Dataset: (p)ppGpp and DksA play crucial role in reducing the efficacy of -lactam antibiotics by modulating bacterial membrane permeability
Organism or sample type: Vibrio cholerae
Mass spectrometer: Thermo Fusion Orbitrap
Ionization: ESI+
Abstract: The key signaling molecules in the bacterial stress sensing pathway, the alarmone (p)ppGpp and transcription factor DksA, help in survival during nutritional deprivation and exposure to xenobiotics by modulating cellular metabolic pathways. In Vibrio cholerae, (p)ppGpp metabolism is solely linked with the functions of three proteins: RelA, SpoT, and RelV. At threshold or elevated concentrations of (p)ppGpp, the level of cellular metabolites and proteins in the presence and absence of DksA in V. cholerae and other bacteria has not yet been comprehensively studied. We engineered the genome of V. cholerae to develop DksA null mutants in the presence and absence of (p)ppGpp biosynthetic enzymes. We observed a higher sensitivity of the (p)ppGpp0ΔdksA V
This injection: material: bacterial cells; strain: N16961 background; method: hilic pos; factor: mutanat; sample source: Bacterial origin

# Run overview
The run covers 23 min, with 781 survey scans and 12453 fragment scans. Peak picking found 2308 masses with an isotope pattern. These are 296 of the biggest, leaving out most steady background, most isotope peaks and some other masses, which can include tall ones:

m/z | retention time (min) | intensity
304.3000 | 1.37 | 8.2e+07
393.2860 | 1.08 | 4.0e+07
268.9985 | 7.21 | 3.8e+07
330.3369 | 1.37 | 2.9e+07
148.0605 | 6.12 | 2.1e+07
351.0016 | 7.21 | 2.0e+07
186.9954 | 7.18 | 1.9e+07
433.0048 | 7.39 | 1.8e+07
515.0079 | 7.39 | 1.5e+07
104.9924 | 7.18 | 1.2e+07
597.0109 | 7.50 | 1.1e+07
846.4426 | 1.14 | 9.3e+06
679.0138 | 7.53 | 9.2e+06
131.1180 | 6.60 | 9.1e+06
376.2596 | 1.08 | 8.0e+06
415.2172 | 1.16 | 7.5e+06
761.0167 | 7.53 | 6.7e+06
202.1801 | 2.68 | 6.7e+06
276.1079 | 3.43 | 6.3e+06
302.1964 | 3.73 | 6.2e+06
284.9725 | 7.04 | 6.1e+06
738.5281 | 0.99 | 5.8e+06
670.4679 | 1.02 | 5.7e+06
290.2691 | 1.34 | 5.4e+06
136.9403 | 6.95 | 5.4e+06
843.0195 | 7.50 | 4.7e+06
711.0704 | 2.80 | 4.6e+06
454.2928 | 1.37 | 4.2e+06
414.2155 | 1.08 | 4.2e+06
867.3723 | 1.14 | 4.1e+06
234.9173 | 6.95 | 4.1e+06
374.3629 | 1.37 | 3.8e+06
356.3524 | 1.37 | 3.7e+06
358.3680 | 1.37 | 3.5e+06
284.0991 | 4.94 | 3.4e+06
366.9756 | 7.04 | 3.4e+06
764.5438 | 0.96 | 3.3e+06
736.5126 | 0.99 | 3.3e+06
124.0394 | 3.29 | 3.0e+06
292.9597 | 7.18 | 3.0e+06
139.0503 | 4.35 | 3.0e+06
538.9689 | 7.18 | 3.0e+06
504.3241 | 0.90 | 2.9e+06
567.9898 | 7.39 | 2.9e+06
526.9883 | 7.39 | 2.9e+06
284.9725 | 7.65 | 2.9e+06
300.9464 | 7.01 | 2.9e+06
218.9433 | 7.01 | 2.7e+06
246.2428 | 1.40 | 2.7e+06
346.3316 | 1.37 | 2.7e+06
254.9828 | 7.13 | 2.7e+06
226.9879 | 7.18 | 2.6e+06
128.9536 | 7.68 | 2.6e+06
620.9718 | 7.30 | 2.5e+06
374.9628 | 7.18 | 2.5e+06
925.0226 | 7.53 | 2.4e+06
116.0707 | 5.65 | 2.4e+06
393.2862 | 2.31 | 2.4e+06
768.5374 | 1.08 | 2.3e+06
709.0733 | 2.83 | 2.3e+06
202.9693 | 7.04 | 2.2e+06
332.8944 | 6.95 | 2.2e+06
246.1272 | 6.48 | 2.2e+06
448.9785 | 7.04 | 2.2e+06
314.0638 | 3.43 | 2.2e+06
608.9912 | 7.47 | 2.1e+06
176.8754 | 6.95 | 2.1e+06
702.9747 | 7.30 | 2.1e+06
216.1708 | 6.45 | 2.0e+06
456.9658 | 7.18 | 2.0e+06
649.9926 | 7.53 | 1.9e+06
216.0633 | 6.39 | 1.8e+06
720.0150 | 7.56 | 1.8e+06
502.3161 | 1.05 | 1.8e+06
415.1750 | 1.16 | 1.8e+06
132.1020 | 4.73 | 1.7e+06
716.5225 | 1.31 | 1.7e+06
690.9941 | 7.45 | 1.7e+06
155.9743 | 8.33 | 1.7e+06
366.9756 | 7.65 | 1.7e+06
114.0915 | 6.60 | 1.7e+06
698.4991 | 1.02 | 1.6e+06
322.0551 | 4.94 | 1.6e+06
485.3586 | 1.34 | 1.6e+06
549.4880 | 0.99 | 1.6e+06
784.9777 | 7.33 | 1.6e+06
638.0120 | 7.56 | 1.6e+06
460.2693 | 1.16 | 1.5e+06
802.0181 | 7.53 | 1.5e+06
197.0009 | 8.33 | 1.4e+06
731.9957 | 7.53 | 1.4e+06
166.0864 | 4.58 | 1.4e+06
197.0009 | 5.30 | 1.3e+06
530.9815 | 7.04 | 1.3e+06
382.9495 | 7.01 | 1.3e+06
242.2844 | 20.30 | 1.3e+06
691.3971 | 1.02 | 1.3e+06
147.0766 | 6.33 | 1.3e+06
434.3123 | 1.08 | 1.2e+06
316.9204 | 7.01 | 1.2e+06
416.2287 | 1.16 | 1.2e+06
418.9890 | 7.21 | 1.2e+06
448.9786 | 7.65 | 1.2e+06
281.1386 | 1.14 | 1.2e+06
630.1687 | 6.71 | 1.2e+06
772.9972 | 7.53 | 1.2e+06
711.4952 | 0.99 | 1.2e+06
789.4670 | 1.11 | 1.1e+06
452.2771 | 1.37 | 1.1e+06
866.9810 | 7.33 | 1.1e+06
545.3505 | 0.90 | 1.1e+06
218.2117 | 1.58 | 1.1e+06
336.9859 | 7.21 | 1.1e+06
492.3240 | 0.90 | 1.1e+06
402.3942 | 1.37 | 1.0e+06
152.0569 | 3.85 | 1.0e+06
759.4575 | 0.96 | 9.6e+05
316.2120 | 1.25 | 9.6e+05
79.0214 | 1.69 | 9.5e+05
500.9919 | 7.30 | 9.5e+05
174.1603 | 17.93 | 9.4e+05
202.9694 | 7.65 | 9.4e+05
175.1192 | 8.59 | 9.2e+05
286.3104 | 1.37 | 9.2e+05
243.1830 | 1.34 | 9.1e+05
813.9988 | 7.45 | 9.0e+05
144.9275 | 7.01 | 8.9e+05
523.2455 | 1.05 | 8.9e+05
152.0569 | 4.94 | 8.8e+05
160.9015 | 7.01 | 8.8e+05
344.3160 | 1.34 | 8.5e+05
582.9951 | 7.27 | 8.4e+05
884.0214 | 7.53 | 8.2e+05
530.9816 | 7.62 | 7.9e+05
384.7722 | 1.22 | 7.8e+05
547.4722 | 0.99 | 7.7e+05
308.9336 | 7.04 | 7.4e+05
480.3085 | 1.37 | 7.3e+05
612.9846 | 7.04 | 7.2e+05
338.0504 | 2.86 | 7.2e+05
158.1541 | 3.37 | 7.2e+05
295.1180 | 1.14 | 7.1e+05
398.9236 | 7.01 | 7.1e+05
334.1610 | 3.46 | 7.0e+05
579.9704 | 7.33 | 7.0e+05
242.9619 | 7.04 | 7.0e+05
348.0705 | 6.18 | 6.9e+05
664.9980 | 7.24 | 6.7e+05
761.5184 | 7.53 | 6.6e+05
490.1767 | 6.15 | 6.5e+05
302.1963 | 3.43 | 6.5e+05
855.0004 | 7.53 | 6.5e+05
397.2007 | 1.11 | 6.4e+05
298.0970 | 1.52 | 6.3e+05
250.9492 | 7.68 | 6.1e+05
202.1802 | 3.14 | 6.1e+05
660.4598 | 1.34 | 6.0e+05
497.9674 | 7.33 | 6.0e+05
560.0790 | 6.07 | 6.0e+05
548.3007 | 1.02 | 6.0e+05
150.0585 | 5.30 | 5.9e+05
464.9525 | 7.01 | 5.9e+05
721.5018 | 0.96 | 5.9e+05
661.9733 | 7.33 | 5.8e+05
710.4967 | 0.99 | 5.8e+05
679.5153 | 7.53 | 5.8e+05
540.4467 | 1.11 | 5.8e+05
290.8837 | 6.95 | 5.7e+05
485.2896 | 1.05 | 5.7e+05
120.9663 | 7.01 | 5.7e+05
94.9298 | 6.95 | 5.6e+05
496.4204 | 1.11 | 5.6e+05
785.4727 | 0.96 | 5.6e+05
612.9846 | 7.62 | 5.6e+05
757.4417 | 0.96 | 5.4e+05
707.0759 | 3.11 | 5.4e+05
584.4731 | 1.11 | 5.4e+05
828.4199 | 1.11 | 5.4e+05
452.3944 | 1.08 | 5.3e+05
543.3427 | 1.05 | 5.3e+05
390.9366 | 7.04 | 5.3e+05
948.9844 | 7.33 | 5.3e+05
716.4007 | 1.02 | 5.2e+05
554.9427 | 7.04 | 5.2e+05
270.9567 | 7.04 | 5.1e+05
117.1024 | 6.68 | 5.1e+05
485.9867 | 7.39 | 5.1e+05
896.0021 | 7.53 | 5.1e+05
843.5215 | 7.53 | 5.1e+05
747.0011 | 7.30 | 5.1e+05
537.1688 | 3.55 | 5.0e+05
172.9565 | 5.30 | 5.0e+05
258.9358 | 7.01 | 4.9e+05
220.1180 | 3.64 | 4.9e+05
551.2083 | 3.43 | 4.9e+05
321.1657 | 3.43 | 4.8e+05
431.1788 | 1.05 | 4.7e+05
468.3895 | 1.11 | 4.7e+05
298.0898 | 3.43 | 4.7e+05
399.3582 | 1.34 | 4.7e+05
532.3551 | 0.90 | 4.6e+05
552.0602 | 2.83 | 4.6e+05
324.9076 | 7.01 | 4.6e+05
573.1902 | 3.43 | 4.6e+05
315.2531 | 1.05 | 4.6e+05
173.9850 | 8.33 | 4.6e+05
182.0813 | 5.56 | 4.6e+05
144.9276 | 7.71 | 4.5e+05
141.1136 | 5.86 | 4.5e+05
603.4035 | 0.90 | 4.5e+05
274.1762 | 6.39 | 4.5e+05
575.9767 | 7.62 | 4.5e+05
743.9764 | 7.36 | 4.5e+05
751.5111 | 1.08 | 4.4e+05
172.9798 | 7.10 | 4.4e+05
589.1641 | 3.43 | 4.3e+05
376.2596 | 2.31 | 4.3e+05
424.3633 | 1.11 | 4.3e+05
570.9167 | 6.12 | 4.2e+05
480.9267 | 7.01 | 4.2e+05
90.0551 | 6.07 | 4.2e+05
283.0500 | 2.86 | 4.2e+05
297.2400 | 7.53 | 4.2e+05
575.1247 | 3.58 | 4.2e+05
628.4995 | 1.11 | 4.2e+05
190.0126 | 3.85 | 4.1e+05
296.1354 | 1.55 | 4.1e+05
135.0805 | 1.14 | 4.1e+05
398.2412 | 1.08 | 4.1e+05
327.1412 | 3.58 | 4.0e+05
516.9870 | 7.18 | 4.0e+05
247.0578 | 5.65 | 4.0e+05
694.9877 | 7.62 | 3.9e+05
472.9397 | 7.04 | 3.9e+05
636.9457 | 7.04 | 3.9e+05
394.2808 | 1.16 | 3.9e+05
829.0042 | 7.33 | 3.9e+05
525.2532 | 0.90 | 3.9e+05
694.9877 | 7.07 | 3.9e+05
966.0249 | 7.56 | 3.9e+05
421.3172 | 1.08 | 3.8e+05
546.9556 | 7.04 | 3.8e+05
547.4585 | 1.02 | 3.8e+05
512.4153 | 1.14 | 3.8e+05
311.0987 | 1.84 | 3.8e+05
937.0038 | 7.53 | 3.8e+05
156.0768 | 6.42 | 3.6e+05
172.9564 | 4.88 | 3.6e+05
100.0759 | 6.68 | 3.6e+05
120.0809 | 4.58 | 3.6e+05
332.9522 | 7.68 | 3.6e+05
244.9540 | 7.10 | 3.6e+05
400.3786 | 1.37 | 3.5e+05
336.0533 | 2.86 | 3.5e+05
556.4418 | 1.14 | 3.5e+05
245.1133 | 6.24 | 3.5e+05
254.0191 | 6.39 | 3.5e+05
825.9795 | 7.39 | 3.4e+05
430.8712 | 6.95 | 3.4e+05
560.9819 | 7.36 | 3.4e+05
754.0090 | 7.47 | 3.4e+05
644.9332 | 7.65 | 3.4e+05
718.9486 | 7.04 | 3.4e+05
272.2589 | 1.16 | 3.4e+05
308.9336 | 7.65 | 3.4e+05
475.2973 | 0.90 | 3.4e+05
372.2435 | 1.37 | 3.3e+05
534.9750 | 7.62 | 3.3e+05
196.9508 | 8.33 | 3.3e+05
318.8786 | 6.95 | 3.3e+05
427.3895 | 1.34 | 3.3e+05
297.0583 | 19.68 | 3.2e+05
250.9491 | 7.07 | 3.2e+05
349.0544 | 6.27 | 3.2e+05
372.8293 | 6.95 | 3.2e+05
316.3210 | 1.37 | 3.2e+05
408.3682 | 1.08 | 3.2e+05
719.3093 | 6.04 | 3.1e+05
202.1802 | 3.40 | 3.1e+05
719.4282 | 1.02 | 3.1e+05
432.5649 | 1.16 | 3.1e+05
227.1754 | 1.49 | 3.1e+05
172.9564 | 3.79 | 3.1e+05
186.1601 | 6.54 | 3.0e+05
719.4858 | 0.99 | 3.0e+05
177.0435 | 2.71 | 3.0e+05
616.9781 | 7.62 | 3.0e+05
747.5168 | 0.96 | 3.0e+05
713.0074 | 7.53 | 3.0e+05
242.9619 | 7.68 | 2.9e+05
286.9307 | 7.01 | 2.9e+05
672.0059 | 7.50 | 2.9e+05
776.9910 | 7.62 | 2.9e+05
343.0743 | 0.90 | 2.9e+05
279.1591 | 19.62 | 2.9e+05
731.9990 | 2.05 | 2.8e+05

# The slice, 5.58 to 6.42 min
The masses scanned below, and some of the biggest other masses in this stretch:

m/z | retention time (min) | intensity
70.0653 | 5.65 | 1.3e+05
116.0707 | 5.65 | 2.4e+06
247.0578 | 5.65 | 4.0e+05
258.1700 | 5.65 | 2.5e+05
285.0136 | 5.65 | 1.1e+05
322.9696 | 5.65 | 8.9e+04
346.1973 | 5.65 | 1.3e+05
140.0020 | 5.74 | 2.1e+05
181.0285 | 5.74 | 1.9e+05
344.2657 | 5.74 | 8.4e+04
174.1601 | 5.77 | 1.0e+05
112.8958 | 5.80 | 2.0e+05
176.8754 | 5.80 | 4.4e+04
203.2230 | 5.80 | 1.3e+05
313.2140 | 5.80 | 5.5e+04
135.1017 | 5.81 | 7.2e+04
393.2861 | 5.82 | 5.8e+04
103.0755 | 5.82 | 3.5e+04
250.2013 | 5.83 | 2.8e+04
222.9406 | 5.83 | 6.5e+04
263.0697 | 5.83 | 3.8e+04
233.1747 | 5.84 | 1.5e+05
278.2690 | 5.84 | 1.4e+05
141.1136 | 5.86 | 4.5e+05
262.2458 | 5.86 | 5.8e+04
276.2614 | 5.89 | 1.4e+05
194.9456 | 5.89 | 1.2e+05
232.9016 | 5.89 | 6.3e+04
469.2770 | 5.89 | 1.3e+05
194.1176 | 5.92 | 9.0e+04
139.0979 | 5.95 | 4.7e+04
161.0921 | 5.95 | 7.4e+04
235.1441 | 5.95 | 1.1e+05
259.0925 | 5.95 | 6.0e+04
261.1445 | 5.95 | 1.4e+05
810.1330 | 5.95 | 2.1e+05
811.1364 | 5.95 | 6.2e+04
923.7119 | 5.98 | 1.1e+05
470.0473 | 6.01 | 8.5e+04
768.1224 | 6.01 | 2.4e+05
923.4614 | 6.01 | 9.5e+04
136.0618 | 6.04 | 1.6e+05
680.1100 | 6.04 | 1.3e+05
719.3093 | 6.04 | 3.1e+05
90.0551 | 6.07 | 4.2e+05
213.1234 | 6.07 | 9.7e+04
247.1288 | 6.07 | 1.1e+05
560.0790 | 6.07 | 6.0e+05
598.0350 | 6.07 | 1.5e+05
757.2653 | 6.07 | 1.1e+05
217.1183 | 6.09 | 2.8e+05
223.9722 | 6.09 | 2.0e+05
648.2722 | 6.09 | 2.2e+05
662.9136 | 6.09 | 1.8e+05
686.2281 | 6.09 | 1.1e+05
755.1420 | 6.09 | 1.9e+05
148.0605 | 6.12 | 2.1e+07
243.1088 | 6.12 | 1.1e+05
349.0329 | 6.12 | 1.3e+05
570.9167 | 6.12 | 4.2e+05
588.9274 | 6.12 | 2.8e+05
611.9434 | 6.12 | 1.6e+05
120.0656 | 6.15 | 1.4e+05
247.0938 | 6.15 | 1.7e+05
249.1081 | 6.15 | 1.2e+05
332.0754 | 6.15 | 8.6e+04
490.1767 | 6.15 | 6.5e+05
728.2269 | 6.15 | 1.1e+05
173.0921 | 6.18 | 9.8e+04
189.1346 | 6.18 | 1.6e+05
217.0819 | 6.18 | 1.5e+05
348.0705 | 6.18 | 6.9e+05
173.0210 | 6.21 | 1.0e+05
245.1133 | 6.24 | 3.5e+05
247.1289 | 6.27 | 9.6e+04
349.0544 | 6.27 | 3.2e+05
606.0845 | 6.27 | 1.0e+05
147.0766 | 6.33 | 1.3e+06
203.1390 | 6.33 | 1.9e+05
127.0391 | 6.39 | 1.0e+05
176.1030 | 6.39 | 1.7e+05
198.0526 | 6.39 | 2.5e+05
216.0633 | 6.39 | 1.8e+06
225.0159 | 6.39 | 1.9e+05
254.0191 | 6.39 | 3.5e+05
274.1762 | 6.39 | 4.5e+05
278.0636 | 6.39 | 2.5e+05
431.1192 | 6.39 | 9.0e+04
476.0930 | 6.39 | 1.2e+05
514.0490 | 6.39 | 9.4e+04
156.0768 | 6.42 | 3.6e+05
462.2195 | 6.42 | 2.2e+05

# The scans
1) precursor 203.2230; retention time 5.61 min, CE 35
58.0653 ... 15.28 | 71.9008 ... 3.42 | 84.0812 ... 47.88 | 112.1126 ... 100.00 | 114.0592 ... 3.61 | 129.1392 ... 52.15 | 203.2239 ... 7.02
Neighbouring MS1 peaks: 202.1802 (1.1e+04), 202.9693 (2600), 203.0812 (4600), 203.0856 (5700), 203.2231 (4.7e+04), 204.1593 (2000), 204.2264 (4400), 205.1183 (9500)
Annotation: [M+H]+ of C10H26N4: Spermine, NCCCNCCCCNCCCN. Confidence 0.92.
Annotated peaks:
  203.2239 C10H27N4+ (precursor)
  129.1392 C7H17N2+ (piece *CCCCNCCCN)
  84.0812 C5H10N+
  58.0653 C3H8N+
Chance of each structure for C10H26N4 [M+H]+:
  Spermine, NCCCNCCCCNCCCN 0.92
  other 0.08

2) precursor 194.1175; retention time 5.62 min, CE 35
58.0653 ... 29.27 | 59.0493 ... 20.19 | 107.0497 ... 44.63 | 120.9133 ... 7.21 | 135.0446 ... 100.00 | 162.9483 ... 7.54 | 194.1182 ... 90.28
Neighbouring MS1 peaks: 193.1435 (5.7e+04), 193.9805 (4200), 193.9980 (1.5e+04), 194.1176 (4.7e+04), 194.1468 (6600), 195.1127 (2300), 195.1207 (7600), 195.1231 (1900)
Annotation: C11H16NO2+; most likely C11H16NO2 as [M]+. No structure assigned. Confidence 0.86.
Annotated peaks:
  194.1182 C11H16NO2+ (precursor)
  135.0446 C8H7O2+ (loss of C3H9N)
  107.0497 C7H7O+ (loss of C4H9NO)
  59.0493 C3H7O+
  58.0653 C3H8N+
Chance of each structure for C11H16NO2 [M]+:
  (4-carboxyphenyl)methyl-trimethylazanium, C[N+](C)(C)Cc1ccc(C(=O)O)cc1 0.56
  (3-carboxyphenyl)methyl-trimethylazanium, C[N+](C)(C)Cc1cccc(C(=O)O)c1 0.06
  other 0.38

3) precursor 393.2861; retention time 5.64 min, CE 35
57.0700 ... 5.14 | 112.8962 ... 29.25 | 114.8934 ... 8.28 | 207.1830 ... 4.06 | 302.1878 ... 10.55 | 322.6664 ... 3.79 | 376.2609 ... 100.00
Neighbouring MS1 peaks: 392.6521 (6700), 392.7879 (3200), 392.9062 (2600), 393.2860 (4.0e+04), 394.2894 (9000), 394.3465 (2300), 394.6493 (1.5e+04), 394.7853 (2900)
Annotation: Tentatively CC(C)(C)C(=O)Nc1cc(NC(=O)C(C)(C)C)cc(NC(=O)C(C)(C)C)c1 or a related isomer (C21H33N3O3, [M+NH4]+). Confidence 0.51.
Annotated peaks:
  376.2609 C21H34N3O3+ (loss of NH3)
  302.1878 C19H26O3+•
  207.1830 C8H23N4O2+
  57.0700 C4H9+
Chance of each structure for C21H33N3O3 [M+NH4]+:
  CC(C)(C)C(=O)Nc1cc(NC(=O)C(C)(C)C)cc(NC(=O)C(C)(C)C)c1 0.36
  other 0.64

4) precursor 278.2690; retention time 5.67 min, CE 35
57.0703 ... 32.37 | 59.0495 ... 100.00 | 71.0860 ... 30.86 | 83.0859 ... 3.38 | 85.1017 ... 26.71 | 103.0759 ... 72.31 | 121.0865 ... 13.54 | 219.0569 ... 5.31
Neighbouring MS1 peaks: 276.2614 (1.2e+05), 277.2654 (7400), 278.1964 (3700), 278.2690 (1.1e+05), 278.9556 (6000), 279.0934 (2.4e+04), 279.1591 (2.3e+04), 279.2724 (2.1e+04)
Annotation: Tentatively 1-[2-(2-methoxyethoxy)ethoxy]decane, CCCCCCCCCCOCCOCCOC or a related isomer (C15H32O3, [M+NH4]+). Confidence 0.52.
Annotated peaks:
  121.0865 C5H13O3+
  103.0759 C5H11O2+
  85.1017 C6H13+
  71.0860 C5H11+
  59.0495 C3H7O+
  57.0703 C4H9+

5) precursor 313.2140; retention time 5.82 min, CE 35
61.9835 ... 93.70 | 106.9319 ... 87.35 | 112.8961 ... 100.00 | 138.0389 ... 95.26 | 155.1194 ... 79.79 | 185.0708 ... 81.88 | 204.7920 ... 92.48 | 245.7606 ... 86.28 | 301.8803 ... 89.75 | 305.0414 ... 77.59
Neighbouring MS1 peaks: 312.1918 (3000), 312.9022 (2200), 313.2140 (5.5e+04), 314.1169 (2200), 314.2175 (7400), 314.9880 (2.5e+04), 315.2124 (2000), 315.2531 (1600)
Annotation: The ion is C16H34KO3+. This ion alone may not settle the call. Some main peaks are unassigned, so the spectrum may be mixed.

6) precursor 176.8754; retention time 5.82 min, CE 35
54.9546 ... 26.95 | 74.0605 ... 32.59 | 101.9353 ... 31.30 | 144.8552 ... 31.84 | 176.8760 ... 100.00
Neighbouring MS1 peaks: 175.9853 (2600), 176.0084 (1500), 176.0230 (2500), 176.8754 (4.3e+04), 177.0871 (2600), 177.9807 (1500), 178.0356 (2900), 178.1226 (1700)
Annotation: Likely inorganic or metal-containing ion. Confidence 0.65.

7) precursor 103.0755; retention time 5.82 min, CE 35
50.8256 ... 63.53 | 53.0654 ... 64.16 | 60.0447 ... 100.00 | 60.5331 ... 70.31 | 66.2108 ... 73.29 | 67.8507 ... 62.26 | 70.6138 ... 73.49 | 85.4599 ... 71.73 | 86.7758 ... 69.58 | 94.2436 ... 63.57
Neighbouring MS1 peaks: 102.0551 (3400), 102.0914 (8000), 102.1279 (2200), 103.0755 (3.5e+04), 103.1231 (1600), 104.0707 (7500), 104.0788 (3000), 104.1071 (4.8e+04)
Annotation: The ion is C5H11O2+. This scan alone may not settle the call. Some main peaks are unassigned, so the spectrum may be mixed.

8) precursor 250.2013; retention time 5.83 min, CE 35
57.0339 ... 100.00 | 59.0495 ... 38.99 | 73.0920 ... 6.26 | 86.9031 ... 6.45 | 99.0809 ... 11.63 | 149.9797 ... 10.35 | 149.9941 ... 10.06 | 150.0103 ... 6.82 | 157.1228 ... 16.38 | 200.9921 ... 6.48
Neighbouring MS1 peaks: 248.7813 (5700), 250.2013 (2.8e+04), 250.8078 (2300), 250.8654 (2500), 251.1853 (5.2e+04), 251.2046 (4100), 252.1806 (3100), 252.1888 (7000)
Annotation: Ion formula probably C12H28NO4+. Confidence 0.67.
Annotated peaks:
  157.1228 C9H17O2+
  99.0809 C6H11O+
  59.0495 C3H7O+
  57.0339 C3H5O+
Chance of each structure for C12H24O4 [M+NH4]+:
  C=CCOCC(C)OCC(C)OCC(C)O 0.31
  2-[2-(2-prop-2-enoxypropoxy)propoxy]propan-1-ol, C=CCOC(C)COC(C)COC(C)CO 0.05
  other 0.64

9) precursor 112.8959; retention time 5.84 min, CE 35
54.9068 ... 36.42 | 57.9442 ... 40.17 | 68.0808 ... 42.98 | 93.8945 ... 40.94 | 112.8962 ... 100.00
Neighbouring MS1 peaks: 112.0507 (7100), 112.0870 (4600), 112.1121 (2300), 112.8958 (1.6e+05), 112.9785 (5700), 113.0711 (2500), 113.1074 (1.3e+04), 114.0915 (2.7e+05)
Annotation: Likely inorganic or metal-containing ion. Confidence 0.65.

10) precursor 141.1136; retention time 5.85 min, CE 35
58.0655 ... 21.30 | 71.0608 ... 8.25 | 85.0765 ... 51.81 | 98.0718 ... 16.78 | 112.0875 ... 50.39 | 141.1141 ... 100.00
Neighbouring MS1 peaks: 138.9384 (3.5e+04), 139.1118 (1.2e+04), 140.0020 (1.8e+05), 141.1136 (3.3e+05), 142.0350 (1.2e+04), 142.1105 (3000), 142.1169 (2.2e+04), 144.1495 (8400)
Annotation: C6H12N4, seen as [M+H]+. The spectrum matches Methenamine, C1N2CN3CN1CN(C2)C3 (MSI level 2).
Annotated peaks:
  141.1141 C6H13N4+ (precursor)
  112.0875 C5H10N3+ (loss of CH3N)
  98.0718 C4H8N3+ (loss of C2H5N)
  85.0765 C4H9N2+ (loss of C2H4N2)
  71.0608 C3H7N2+ (loss of C3H6N2)
  58.0655 C3H8N+ (loss of C3H5N3)

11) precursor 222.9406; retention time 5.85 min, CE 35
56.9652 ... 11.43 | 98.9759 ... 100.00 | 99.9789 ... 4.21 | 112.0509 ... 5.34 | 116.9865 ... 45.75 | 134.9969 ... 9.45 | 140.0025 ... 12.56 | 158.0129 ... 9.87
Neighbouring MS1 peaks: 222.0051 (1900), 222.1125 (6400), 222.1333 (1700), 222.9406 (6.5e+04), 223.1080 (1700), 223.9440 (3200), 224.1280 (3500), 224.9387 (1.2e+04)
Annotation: Likely inorganic or metal-containing ion. Confidence 0.80.

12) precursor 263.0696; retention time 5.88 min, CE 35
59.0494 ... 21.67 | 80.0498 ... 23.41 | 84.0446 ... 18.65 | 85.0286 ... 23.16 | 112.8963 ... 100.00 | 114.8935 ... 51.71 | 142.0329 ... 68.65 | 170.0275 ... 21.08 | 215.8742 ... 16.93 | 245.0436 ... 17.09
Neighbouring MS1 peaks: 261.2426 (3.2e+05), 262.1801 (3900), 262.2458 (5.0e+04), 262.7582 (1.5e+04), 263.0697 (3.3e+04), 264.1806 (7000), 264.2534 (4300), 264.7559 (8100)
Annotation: Not annotated.

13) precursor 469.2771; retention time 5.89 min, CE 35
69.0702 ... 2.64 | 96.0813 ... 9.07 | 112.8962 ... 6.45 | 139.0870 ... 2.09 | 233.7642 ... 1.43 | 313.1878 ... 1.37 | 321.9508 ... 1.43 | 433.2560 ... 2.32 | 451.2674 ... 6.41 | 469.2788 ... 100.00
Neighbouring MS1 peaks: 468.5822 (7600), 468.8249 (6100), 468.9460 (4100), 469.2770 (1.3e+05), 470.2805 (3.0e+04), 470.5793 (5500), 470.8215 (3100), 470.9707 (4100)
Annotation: Likely O=C(O)CCCCCNc1nc(NCCCCCC(=O)O)nc(NCCCCCC(=O)O)n1 (C21H36N6O6, [M+H]+). Confidence 0.70.
Annotated peaks:
  469.2788 C21H37N6O6+ (precursor)
  451.2674 C21H35N6O5+ (loss of H2O)
  313.1878 C14H25N4O4+
  139.0870 C7H11N2O+
  96.0813 C6H10N+
  69.0702 C5H9+
Chance of each structure for C21H36N6O6 [M+H]+:
  O=C(O)CCCCCNc1nc(NCCCCCC(=O)O)nc(NCCCCCC(=O)O)n1 0.70
  other 0.30

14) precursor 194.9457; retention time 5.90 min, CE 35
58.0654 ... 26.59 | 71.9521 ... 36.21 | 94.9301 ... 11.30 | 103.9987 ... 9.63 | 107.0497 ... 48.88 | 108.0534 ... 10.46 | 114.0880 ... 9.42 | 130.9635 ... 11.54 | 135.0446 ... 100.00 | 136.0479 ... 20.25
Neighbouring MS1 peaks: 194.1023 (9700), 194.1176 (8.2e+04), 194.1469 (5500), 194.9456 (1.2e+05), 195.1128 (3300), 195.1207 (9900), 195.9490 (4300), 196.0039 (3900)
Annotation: Not annotated.

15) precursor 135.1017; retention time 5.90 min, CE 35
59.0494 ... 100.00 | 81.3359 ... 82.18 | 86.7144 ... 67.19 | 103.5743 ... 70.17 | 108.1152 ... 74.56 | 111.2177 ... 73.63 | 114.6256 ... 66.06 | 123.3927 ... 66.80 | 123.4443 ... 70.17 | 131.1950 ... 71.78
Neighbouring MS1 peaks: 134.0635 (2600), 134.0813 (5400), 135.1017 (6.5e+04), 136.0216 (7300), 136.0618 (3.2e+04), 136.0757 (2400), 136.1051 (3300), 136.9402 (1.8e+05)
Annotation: The ion is C6H15O3+. This scan alone may not settle the call. Some main peaks are unassigned, so the spectrum may be mixed.

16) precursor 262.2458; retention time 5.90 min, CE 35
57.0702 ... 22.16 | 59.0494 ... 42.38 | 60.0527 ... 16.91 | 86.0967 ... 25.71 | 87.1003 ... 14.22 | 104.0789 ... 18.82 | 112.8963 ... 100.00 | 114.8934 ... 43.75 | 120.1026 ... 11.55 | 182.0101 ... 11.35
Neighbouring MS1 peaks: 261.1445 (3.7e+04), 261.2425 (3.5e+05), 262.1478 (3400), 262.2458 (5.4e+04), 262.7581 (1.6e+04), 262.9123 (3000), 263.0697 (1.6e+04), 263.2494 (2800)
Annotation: No confident match or formula.

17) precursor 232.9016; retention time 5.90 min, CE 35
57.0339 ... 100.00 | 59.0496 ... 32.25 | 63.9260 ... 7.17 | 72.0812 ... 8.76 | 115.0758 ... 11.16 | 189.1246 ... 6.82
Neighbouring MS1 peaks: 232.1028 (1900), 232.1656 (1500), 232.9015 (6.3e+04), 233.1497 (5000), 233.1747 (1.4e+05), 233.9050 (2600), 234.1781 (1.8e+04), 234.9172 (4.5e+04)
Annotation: Unknown. The spectrum may be mixed.

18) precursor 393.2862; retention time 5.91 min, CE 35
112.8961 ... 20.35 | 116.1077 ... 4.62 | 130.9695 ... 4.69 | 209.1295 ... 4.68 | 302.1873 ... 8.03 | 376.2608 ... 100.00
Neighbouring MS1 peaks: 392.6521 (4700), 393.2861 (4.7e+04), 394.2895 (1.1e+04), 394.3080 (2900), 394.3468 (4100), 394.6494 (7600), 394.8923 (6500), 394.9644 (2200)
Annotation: Tentatively CC(C)(C)C(=O)Nc1cc(NC(=O)C(C)(C)C)cc(NC(=O)C(C)(C)C)c1 or a related isomer (C21H33N3O3, [M+NH4]+). Confidence 0.51.
Annotated peaks:
  376.2608 C21H34N3O3+ (loss of NH3)
  209.1295 C11H17N2O2+
  116.1077 C6H14NO+
Chance of each structure for C21H33N3O3 [M+NH4]+:
  CC(C)(C)C(=O)Nc1cc(NC(=O)C(C)(C)C)cc(NC(=O)C(C)(C)C)c1 0.36
  other 0.64

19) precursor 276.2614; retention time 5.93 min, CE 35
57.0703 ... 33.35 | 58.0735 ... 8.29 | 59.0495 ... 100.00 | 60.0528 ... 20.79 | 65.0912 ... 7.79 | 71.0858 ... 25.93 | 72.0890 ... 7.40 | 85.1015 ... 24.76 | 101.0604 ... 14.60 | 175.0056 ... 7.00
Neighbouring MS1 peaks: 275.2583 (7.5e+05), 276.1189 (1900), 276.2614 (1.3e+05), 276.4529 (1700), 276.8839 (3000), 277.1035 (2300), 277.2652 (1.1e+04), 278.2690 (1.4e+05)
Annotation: C16H35O3+; most likely C16H34O3 as [M+H]+. No structure assigned. The selected precursor is its M+1 isotope peak. Confidence 0.91.

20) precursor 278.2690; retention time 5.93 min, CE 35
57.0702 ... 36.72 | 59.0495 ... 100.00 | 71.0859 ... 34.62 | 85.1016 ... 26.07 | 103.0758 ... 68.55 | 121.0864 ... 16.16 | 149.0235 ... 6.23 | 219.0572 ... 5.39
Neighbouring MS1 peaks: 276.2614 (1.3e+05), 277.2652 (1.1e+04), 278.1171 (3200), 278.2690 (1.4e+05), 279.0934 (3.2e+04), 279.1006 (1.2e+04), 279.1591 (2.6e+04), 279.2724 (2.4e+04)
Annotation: Tentatively 1-[2-(2-methoxyethoxy)ethoxy]decane, CCCCCCCCCCOCCOCCOC or a related isomer (C15H32O3, [M+NH4]+). Confidence 0.52.
Annotated peaks:
  121.0864 C5H13O3+
  103.0758 C5H11O2+
  85.1016 C6H13+
  71.0859 C5H11+
  59.0495 C3H7O+
  57.0702 C4H9+

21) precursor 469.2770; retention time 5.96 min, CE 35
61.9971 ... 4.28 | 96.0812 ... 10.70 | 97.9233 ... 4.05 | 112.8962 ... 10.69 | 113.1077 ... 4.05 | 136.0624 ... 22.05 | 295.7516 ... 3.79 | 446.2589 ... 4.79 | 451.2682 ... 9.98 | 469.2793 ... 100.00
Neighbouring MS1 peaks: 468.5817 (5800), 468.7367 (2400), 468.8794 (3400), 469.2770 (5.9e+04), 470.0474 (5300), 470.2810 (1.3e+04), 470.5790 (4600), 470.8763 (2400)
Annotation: Tentatively O=C(O)CCCCCNc1nc(NCCCCCC(=O)O)nc(NCCCCCC(=O)O)n1 (C21H36N6O6, [M+H]+). This scan alone may not settle the call. Confidence 0.65.
Annotated peaks:
  469.2793 C21H37N6O6+ (precursor)
  451.2682 C21H35N6O5+ (loss of H2O)
  136.0624 C5H6N5+
  113.1077 C6H13N2+
  96.0812 C6H10N+
Chance of each structure for C21H36N6O6 [M+H]+:
  O=C(O)CCCCCNc1nc(NCCCCCC(=O)O)nc(NCCCCCC(=O)O)n1 0.65
  other 0.35

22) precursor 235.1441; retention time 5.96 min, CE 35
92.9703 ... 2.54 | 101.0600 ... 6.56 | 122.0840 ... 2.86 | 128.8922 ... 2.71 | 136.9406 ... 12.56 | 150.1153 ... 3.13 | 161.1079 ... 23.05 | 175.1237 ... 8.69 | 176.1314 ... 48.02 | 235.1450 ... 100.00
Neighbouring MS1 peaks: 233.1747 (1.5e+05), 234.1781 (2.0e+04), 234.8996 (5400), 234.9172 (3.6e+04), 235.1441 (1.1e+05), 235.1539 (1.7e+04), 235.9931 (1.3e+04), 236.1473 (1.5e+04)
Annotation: The ion is C13H19N2O2+. Confidence 0.92.
Annotated peaks:
  235.1450 C13H19N2O2+ (precursor)
  176.1314 C11H16N2+•
  175.1237 C11H15N2+ (loss of C2H4O2)
  161.1079 C10H13N2+ (loss of C3H6O2)
  101.0600 C5H9O2+

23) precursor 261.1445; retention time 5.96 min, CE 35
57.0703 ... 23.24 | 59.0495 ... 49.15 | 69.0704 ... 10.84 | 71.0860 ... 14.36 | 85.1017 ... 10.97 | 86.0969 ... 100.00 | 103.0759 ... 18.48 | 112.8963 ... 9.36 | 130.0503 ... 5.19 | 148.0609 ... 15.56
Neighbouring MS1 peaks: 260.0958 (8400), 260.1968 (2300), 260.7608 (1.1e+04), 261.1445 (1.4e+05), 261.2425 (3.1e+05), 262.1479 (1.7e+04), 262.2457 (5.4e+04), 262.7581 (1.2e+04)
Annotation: C11H21N2O5+; most likely C11H20N2O5 as [M+H]+. No structure assigned. Confidence 0.89. The spectrum may be mixed.
Annotated peaks:
  148.0609 C5H10NO4+
  130.0503 C5H8NO3+
  103.0759 C5H11O2+
  86.0969 C5H12N+
  85.1017 C6H13+
  71.0860 C5H11+
  69.0704 C5H9+
  59.0495 C3H7O+
  57.0703 C4H9+
Chance of each structure for C11H20N2O5 [M+H]+:
  Isoleucylglutamate, CCC(C)C(N)C(=O)NC(CCC(=O)O)C(=O)O 0.15
  Leu-Glu, CC(C)CC(N)C(=O)NC(CCC(=O)O)C(=O)O 0.14
  other 0.71

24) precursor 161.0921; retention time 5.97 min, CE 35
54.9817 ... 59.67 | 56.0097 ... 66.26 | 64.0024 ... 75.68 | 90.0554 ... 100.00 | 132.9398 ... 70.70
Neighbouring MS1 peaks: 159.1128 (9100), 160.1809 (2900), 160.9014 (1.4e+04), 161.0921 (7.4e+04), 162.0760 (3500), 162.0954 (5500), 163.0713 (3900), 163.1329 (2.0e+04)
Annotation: C6H13N2O3+; most likely C6H12N2O3 as [M+H]+. No structure assigned. Some main peaks are unassigned, so the spectrum may be mixed.

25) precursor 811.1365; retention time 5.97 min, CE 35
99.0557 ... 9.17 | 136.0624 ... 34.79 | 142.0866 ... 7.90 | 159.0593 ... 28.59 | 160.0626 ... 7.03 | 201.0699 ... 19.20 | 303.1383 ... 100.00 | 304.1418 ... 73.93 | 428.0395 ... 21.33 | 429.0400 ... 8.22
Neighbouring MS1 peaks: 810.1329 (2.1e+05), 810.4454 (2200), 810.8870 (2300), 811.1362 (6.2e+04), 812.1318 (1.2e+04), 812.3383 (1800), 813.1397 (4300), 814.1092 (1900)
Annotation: Likely Acetyl-CoA, CC(=O)SCCNC(=O)CCNC(=O)C(O)C(C)(C)COP(=O)(O)OP(=O)(O)OCC1OC(n2cnc3c(N)ncnc32)C(O)C1OP(=O)(O)O (C23H38N7O17P3S, [M+H]+). The selected precursor is its M+1 isotope peak. Confidence 0.77.

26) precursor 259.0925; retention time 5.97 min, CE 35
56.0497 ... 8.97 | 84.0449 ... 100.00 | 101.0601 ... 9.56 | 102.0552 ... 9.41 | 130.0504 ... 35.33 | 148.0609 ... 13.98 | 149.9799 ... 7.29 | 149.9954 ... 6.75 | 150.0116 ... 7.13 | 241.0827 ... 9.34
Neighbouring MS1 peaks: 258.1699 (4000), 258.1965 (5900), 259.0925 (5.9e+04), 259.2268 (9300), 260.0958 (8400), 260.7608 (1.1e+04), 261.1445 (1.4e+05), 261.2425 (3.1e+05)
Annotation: Tentatively Glu-glu, NC(CCC(=O)O)C(=O)NC(CCC(=O)O)C(=O)O or a related isomer (C10H16N2O7, [M+H-H2O]+). Confidence 0.51.
Annotated peaks:
  241.0827 C10H13N2O5+ (loss of H2O)
  148.0609 C5H10NO4+
  130.0504 C5H8NO3+
  102.0552 C4H8NO2+
  101.0601 C5H9O2+
  84.0449 C4H6NO+
  56.0497 C3H6N+

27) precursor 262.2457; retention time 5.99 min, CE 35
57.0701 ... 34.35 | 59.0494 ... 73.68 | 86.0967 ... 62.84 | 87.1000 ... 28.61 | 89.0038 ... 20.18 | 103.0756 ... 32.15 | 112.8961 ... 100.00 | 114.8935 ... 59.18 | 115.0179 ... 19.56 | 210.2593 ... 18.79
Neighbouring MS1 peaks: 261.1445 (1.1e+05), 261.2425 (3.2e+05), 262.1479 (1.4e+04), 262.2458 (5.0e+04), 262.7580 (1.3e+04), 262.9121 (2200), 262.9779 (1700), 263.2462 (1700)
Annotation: Not annotated.

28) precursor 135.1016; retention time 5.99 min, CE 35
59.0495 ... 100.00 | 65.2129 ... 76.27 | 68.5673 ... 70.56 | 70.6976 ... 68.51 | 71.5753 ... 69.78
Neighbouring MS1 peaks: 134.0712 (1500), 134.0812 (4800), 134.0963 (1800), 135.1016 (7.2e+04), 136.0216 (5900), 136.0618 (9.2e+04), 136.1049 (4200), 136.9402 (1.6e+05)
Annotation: The ion is C6H15O3+. This scan alone may not settle the call. Some main peaks are unassigned, so the spectrum may be mixed.

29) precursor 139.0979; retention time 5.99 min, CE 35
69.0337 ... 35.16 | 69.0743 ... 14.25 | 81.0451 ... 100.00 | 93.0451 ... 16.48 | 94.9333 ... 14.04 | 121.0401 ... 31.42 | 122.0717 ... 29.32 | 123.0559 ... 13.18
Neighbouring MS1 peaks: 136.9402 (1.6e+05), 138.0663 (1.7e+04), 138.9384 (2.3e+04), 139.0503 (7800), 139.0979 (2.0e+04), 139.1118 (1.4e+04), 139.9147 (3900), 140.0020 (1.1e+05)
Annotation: The ion is C6H11N4+. This scan alone may not settle the call. Confidence 0.95. The spectrum may be mixed.
Annotated peaks:
  122.0717 C6H8N3+ (loss of NH3)
  93.0451 C5H5N2+ (loss of CH6N2)
  81.0451 C4H5N2+ (loss of C2H6N2)

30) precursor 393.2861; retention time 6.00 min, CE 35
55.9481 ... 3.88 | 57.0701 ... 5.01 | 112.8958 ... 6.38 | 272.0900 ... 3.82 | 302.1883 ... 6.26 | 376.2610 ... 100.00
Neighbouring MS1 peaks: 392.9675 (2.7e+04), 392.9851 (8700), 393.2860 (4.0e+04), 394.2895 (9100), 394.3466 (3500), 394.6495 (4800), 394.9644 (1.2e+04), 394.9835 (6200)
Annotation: Tentatively CC(C)(C)C(=O)Nc1cc(NC(=O)C(C)(C)C)cc(NC(=O)C(C)(C)C)c1 or a related isomer (C21H33N3O3, [M+NH4]+). Confidence 0.51. The spectrum may be mixed.
Annotated peaks:
  376.2610 C21H34N3O3+ (loss of NH3)
  57.0701 C4H9+
Chance of each structure for C21H33N3O3 [M+NH4]+:
  CC(C)(C)C(=O)Nc1cc(NC(=O)C(C)(C)C)cc(NC(=O)C(C)(C)C)c1 0.36
  other 0.64

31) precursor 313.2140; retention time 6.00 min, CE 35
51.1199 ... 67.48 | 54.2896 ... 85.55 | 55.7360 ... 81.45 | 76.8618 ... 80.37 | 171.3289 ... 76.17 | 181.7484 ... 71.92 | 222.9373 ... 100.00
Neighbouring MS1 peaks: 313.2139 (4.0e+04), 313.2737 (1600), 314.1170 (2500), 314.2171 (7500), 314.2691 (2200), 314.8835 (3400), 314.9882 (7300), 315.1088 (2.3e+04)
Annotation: The ion is C16H34KO3+. This ion alone may not settle the call. Some main peaks are unassigned, so the spectrum may be mixed.

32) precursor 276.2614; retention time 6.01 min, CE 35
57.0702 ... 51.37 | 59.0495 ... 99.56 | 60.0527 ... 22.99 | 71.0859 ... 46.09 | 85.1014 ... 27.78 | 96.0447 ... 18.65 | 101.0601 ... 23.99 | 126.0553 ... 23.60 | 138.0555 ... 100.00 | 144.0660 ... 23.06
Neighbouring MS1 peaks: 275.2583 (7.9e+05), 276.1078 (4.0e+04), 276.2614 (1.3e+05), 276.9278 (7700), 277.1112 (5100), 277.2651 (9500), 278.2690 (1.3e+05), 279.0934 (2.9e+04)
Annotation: The ion is C16H35O3+. The selected precursor is its M+1 isotope peak.

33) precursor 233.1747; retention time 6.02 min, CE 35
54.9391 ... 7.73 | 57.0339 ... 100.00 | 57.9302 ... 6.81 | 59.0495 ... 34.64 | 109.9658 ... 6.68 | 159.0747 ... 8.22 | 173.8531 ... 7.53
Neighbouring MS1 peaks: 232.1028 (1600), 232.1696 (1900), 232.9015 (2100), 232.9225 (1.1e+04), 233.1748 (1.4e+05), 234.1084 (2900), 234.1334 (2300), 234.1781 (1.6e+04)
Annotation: Ion formula probably C12H25O4+. Confidence 0.88.
Annotated peaks:
  59.0495 C3H7O+
  57.0339 C3H5O+
Chance of each structure:
  Tetrapropylene glycol, CC(O)COC(C)COC(C)COC(C)CO as [M+H-H2O]+ 0.04
  3-[3-(3-prop-2-enoxypropoxy)propoxy]propan-1-ol, C=CCOCCCOCCCOCCCO as [M+H]+ 0.03
  CC=COC(C)COCC(C)OCC(C)O as [M+H]+ (in silico) 0.03
  other 0.90

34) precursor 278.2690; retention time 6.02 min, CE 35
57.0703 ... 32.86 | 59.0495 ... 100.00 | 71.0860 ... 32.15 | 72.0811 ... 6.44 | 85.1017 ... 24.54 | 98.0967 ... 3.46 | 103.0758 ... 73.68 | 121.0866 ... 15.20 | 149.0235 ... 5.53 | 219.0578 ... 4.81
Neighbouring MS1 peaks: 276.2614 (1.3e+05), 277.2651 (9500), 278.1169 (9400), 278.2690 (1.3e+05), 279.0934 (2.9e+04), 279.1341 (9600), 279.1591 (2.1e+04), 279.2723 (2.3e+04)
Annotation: Tentatively 1-[2-(2-methoxyethoxy)ethoxy]decane, CCCCCCCCCCOCCOCCOC or a related isomer (C15H32O3, [M+NH4]+). Confidence 0.52.
Annotated peaks:
  121.0866 C5H13O3+
  103.0758 C5H11O2+
  85.1017 C6H13+
  71.0860 C5H11+
  59.0495 C3H7O+
  57.0703 C4H9+

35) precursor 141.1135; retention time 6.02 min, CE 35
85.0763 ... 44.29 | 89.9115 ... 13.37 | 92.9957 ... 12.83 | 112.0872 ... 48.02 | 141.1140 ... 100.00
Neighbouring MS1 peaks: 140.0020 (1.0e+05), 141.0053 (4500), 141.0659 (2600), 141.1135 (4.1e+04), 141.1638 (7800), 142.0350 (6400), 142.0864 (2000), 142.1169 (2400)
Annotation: Tentatively Methenamine, C1N2CN3CN1CN(C2)C3 or a related isomer (C6H12N4, [M+H]+). Confidence 0.64.
Annotated peaks:
  141.1140 C6H13N4+ (precursor)
  112.0872 C5H10N3+ (loss of CH3N)
  85.0763 C4H9N2+ (loss of C2H4N2)
Chance of each structure for C6H12N4 [M+H]+:
  Methenamine, C1N2CN3CN1CN(C2)C3 0.48
  1,3,5,7-tetrazatricyclo[5.1.1.13,5]decane, C1N2CN1CN1CN(C1)C2 0.38
  other 0.14

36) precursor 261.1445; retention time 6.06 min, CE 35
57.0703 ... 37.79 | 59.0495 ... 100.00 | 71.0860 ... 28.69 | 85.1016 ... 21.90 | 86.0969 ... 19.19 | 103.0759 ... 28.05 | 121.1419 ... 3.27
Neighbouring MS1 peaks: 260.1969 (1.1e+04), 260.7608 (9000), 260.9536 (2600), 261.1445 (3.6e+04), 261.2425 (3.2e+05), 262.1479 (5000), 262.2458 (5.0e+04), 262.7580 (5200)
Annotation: C11H21N2O5+; most likely C11H20N2O5 as [M+H]+. No structure assigned. Confidence 0.88. Likely class: Carboxylic acids and derivatives. The spectrum may be mixed.
Annotated peaks:
  103.0759 C5H11O2+
  86.0969 C5H12N+
  85.1016 C6H13+
  71.0860 C5H11+
  59.0495 C3H7O+
  57.0703 C4H9+
Chance of each structure for C11H20N2O5 [M+H]+:
  Isoleucylglutamate, CCC(C)C(N)C(=O)NC(CCC(=O)O)C(=O)O 0.15
  Leu-Glu, CC(C)CC(N)C(=O)NC(CCC(=O)O)C(=O)O 0.14
  other 0.71

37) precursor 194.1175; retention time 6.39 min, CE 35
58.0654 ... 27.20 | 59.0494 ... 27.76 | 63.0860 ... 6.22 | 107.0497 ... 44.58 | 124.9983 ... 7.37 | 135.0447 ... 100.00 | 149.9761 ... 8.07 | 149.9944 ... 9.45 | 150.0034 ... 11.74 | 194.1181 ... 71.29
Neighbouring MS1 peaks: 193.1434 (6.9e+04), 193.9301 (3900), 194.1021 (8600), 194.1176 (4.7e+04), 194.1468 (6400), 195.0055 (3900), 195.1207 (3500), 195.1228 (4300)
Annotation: The ion is C11H16NO2+. Confidence 1.00.
Annotated peaks:
  194.1181 C11H16NO2+ (precursor)
  135.0447 C8H7O2+ (loss of C3H9N)
  107.0497 C7H7O+ (loss of C4H9NO)
  59.0494 C3H7O+
  58.0654 C3H8N+
Chance of each structure for C11H16NO2 [M]+:
  (4-carboxyphenyl)methyl-trimethylazanium, C[N+](C)(C)Cc1ccc(C(=O)O)cc1 0.33
  other 0.67

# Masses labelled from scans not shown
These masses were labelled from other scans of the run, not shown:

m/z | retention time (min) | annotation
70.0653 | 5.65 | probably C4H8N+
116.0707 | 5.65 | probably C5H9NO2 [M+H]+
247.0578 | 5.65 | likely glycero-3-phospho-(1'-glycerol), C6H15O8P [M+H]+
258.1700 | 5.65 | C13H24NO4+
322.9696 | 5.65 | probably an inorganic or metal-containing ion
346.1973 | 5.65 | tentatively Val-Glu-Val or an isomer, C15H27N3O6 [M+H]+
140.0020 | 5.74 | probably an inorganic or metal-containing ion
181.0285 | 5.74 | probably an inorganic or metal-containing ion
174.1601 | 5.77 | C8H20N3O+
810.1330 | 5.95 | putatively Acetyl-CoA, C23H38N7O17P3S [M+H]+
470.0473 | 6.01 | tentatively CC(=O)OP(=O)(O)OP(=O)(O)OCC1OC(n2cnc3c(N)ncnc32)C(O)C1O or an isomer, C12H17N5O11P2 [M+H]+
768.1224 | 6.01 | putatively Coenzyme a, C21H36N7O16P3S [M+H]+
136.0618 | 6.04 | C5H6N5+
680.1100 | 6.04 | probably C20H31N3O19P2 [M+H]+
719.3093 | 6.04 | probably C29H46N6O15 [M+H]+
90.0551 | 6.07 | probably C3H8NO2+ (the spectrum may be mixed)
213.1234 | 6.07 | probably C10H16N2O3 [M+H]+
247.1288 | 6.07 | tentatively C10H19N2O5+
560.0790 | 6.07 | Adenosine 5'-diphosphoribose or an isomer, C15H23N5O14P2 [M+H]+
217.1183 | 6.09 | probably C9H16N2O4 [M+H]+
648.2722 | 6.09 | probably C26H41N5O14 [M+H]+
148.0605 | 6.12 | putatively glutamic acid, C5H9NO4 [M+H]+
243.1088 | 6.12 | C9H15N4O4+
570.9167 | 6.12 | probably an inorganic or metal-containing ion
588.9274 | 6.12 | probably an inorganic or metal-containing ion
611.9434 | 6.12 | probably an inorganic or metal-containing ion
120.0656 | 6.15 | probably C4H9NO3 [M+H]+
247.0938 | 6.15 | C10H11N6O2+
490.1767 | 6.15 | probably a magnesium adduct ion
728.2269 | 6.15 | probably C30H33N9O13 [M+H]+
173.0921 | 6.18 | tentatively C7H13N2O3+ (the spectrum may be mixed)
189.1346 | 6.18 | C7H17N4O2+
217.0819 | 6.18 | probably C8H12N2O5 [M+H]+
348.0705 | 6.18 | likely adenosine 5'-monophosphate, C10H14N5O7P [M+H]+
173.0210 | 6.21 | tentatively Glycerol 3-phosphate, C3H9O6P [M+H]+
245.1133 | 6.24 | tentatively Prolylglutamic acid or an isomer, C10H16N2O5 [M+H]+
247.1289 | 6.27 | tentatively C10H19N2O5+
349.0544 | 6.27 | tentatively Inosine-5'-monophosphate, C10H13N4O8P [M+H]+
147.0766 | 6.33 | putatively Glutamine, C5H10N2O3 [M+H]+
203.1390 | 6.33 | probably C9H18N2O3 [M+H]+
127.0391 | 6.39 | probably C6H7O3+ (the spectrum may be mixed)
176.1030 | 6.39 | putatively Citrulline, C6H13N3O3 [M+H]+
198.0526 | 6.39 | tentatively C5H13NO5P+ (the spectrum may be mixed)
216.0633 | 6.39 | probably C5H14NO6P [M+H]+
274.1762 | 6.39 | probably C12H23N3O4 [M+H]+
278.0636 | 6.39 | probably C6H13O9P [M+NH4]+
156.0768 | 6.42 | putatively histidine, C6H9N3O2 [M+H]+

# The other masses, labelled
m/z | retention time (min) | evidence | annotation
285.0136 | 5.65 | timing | probably [M+K]+ of the molecule that gives 247.0578 (likely glycero-3-phospho-(1'-glycerol))
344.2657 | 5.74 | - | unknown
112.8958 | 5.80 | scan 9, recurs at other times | probably an inorganic or metal-containing ion (perhaps background, or a peak's tail)
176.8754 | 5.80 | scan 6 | probably an inorganic or metal-containing ion
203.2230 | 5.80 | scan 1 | Spermine, C10H26N4 [M+H]+
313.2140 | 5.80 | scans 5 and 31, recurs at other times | probably C16H34KO3+ (the spectrum may be mixed) (perhaps background, or a peak's tail)
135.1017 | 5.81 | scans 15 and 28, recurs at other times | probably C6H15O3+ (the spectrum may be mixed) (perhaps background, or a peak's tail)
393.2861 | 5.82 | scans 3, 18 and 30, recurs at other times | tentatively CC(C)(C)C(=O)Nc1cc(NC(=O)C(C)(C)C)cc(NC(=O)C(C)(C)C)c1 or an isomer, C21H33N3O3 [M+NH4]+, usually a lab contaminant (perhaps background, or a peak's tail)
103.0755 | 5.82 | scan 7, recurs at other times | probably C5H11O2+ (the spectrum may be mixed) (perhaps background, or a peak's tail)
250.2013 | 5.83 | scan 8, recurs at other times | tentatively C12H28NO4+ (perhaps background, or a peak's tail)
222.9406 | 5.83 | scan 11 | probably an inorganic or metal-containing ion
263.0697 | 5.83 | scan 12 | unknown
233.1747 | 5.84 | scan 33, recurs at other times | tentatively C12H25O4+ (perhaps background, or a peak's tail)
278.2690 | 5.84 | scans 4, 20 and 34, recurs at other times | tentatively 1-[2-(2-methoxyethoxy)ethoxy]decane or an isomer, C15H32O3 [M+NH4]+, usually a lab contaminant (perhaps background, or a peak's tail)
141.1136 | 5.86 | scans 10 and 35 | putatively Methenamine, C6H12N4 [M+H]+, usually a lab contaminant
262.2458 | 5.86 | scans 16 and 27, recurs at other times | unknown (perhaps background, or a peak's tail)
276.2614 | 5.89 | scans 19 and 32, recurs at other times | perhaps an isotope peak of C16H35O3+ (perhaps background, or a peak's tail)
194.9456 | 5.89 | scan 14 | unknown
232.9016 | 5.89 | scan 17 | unknown
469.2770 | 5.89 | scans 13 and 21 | likely O=C(O)CCCCCNc1nc(NCCCCCC(=O)O)nc(NCCCCCC(=O)O)n1, C21H36N6O6 [M+H]+, usually a lab contaminant
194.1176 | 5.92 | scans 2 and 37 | probably C11H16NO2 [M]+
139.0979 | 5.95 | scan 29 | probably C6H11N4+ (the spectrum may be mixed)
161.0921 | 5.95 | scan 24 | probably C6H12N2O3 [M+H]+ (the spectrum may be mixed)
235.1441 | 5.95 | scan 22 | C13H19N2O2+
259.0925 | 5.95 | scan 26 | tentatively Glu-glu or an isomer, C10H16N2O7 [M+H-H2O]+
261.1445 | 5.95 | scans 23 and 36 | probably C11H20N2O5 [M+H]+ (the spectrum may be mixed)
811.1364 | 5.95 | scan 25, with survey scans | probably an isotope peak of 810.1330
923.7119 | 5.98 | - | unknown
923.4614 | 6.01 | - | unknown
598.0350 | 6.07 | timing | probably [M+K]+ of the molecule that gives 560.0790 (Adenosine 5'-diphosphoribose or an isomer)
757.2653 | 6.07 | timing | probably [M+K]+ of the molecule that gives 719.3093 (C29H46N6O15)
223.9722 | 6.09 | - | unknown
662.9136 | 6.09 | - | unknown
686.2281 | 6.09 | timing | probably [M+K]+ of the molecule that gives 648.2722 (C26H41N5O14)
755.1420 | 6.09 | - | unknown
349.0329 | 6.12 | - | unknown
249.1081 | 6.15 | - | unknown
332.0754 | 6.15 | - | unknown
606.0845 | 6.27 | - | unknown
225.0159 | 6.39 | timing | probably [M+H-2H2O]+ of the molecule that gives 278.0636 (C6H13O9P)
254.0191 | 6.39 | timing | probably [M+K]+ of the molecule that gives 216.0633 (C5H14NO6P)
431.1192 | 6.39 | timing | probably [2M+H]+ of the molecule that gives 216.0633 (C5H14NO6P)
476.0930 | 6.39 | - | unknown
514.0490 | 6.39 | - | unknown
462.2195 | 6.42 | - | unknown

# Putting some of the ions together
- At 5.65 min, 2 masses probably come from one molecule, likely glycero-3-phospho-(1'-glycerol) (C6H15O8P): 247.0578 [M+H]+ and 285.0136 [M+K]+.
- At 6.04 min, 2 masses probably come from one molecule, C29H46N6O15: 719.3093 [M+H]+ and 757.2653 [M+K]+.
- At 6.07 min, 2 masses probably come from one molecule, Adenosine 5'-diphosphoribose or an isomer (C15H23N5O14P2): 560.0790 [M+H]+ and 598.0350 [M+K]+.
- At 6.09 min, 2 masses probably come from one molecule, C26H41N5O14: 648.2722 [M+H]+ and 686.2281 [M+K]+.
- At 6.39 min, 3 masses probably come from one molecule, C5H14NO6P: 216.0633 [M+H]+, 254.0191 [M+K]+ and 431.1192 [2M+H]+.
- At 6.39 min, 2 masses probably come from one molecule, C6H13O9P: 278.0636 [M+NH4]+ and 225.0159 [M+H-2H2O]+.